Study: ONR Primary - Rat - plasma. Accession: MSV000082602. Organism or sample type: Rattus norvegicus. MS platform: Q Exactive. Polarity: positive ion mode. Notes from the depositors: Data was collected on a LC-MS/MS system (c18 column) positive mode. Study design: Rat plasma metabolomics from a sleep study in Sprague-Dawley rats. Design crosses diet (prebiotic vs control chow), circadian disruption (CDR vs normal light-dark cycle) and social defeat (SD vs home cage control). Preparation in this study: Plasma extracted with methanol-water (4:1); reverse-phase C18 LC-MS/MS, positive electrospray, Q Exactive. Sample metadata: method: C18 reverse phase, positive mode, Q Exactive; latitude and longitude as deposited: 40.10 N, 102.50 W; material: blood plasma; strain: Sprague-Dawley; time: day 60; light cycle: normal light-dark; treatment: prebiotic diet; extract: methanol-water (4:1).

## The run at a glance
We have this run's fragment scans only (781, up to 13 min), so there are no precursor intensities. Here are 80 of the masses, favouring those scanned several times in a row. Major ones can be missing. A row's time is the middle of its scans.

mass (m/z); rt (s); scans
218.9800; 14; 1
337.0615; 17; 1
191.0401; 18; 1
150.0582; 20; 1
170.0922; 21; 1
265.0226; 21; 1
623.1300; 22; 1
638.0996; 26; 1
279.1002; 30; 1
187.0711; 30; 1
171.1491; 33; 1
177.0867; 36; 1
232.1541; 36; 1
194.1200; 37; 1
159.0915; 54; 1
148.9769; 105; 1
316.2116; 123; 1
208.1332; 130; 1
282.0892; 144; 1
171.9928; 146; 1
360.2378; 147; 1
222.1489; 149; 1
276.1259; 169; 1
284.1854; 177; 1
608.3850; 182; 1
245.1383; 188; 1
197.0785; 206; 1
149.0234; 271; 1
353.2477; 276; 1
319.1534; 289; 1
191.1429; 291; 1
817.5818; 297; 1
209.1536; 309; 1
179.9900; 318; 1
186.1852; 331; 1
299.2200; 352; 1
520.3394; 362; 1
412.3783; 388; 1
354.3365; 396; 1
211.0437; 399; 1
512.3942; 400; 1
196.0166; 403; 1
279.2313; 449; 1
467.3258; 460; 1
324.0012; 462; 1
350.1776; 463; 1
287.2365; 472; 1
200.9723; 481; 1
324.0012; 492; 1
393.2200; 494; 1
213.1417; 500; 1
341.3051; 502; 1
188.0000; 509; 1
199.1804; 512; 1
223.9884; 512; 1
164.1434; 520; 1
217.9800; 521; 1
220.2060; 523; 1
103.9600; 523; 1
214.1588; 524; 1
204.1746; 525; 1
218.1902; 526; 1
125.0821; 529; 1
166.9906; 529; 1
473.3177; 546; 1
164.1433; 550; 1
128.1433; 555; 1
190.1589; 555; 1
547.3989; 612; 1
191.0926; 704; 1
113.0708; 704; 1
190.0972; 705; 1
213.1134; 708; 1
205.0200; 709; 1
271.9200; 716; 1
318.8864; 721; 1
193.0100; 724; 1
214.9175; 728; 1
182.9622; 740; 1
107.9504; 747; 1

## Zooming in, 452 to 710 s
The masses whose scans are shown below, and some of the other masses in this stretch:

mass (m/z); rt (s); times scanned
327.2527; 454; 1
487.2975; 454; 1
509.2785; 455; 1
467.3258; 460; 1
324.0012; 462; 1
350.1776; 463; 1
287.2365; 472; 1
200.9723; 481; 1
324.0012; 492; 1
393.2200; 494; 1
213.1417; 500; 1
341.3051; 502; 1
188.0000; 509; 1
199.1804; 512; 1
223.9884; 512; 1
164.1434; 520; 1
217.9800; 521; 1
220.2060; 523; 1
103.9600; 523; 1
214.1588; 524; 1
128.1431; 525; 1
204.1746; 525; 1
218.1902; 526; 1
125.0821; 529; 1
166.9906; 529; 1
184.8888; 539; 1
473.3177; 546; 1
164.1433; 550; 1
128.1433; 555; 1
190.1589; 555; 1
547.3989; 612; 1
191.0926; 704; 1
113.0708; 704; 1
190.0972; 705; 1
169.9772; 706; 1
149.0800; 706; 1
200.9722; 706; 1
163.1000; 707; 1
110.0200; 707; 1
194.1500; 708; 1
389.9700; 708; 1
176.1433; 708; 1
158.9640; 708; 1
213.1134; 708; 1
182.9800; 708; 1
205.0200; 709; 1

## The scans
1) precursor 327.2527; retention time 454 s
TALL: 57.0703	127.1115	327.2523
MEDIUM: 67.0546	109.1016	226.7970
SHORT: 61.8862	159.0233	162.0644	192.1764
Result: Tentative composition C19H35O4+.
Annotated peaks: 327.2523 C19H35O4+ (precursor) | 127.1115 C8H15O+ | 109.1016 C8H13+ | 67.0546 C5H7+ | 57.0703 C4H9+

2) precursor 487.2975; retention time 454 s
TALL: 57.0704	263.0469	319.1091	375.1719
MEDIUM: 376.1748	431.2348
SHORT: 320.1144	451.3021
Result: [M+H]+ of C29H43O4P; best candidate, uncertain: CC(C)(C)c1cc2c(c(C(C)(C)C)c1)OP(=O)(O)Oc1c(cc(C(C)(C)C)cc1C(C)(C)C)C2. Estimated probability 0.53. Likely class: Organic phosphoric acids and derivatives.
Annotated peaks: 431.2348 C25H36O4P+ loss of C4H8 | 375.1719 C21H28O4P+ loss of C8H16 | 319.1091 C17H20O4P+ loss of C12H24 | 263.0469 C13H12O4P+ | 57.0704 C4H9+
Ranked candidates for C29H43O4P [M+H]+: CC(C)(C)c1cc2c(c(C(C)(C)C)c1)OP(=O)(O)Oc1c(cc(C(C)(C)C)cc1C(C)(C)C)C2 (0.53) | CC(C)(C)c1ccc2c(C(C)(C)C)c1Cc1c(C(C)(C)C)ccc(c1C(C)(C)C)OP(=O)(O)O2 (0.04) | COP1(=O)Oc2c(cc(C(C)(C)C)cc2C(C)(C)C)-c2cc(C(C)(C)C)cc(C(C)(C)C)c2O1 (0.04) | CC(C)(C)c1cc2c(c(C(C)(C)C)c1)Cc1c(cc(C(C)(C)C)cc1C(C)(C)C)OP(=O)(O)O2 (0.04) | not listed (0.35)

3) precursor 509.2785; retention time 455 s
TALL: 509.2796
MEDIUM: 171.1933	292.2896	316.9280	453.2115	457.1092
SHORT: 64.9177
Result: Appears at about the same time as scan 2, and the two masses fit one molecule, C29H43O4P, as [M+H]+ there and [M+Na]+ here. The ion is then C29H43NaO4P+.

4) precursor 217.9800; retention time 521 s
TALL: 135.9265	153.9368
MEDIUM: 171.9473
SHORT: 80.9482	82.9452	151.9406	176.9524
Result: Reads as inorganic or metal-containing ion. Estimated probability 0.80.

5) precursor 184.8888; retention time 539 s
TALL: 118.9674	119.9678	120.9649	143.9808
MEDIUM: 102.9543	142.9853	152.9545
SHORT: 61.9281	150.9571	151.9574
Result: Reads as inorganic or metal-containing ion. Estimated probability 0.80.

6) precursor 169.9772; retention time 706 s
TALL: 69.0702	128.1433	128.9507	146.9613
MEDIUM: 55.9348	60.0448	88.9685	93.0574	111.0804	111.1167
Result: Likely iron adduct ion: FeC4H6N2O2+. Estimated probability 0.89.

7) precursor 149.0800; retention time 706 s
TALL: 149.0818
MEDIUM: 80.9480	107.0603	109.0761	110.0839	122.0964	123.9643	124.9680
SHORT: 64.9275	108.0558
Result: Unknown.

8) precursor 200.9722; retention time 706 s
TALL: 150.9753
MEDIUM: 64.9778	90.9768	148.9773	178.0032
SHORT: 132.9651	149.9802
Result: Reads as inorganic or metal-containing ion. Estimated probability 0.80.

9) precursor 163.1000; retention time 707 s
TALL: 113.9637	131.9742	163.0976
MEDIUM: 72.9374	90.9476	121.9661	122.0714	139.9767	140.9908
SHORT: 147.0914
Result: Unknown.

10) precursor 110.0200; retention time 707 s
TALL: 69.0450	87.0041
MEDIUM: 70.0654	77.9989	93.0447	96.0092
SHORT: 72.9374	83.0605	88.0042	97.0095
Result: Not annotated.

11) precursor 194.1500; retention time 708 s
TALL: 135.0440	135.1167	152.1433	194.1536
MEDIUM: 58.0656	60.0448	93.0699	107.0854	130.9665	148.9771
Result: By mass alone: 60.0448 C2H6NO+, 58.0656 C3H8N+.

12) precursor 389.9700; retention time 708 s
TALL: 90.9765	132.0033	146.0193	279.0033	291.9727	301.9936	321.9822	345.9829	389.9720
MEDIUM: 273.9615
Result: Reads as inorganic or metal-containing ion. A better scan would help confirm this. Estimated probability 0.78.

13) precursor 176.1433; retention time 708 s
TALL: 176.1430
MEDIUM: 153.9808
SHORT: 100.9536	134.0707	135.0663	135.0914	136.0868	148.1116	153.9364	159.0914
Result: Tentative composition C12H18N+.

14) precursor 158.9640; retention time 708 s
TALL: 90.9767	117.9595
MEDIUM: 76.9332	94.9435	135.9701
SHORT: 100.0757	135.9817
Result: Reads as salt cluster ion. Estimated probability 0.80.

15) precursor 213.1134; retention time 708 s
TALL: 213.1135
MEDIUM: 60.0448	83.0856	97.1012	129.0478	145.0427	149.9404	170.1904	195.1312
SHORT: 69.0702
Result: Reads as inorganic or metal-containing ion. A better scan would help confirm this. Estimated probability 0.78.

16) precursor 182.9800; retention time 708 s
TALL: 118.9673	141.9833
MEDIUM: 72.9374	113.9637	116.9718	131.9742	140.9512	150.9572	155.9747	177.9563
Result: Reads as inorganic or metal-containing ion. Estimated probability 0.80.

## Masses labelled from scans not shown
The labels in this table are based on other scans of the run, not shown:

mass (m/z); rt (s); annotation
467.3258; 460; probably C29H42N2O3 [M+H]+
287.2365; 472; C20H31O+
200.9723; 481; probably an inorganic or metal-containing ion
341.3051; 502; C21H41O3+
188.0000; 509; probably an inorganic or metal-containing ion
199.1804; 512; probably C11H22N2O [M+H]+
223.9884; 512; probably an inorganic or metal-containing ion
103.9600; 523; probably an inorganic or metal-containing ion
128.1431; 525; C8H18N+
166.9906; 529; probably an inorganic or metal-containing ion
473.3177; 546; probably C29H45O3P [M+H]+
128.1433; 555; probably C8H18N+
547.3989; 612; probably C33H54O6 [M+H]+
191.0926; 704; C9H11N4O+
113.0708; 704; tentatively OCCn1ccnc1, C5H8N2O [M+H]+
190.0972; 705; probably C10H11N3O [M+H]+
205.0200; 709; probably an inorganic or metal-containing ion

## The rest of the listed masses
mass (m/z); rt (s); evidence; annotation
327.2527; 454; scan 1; tentatively C19H35O4+
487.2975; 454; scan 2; tentatively CC(C)(C)c1cc2c(c(C(C)(C)C)c1)OP(=O)(O)Oc1c(cc(C(C)(C)C)cc1C(C)(C)C)C2, C29H43O4P [M+H]+, usually a lab contaminant
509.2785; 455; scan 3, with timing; probably [M+Na]+ of the molecule that gives 487.2975 (C29H43O4P), usually a lab contaminant
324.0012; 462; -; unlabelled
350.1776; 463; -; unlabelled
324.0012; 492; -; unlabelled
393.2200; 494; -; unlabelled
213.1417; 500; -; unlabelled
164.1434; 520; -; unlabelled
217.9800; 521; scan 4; probably an inorganic or metal-containing ion
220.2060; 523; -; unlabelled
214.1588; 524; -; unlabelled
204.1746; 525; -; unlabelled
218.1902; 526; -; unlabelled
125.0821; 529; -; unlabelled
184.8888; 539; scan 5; probably an inorganic or metal-containing ion
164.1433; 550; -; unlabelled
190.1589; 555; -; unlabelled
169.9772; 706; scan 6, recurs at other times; probably an iron adduct ion (perhaps background, or a peak's tail)
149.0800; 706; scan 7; unlabelled
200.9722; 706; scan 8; probably an inorganic or metal-containing ion
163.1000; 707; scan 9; unlabelled
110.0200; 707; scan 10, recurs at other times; unlabelled (perhaps background, or a peak's tail)
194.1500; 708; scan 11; unlabelled
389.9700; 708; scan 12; probably an inorganic or metal-containing ion
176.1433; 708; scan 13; tentatively C12H18N+
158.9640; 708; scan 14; probably a salt cluster ion
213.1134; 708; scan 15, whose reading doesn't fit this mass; unlabelled
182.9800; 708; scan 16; probably an inorganic or metal-containing ion

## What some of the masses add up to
- At 454 s, 2 masses probably come from one molecule, tentatively CC(C)(C)c1cc2c(c(C(C)(C)C)c1)OP(=O)(O)Oc1c(cc(C(C)(C)C)cc1C(C)(C)C)C2 (C29H43O4P), usually a lab contaminant: 487.2975 [M+H]+ and 509.2785 [M+Na]+.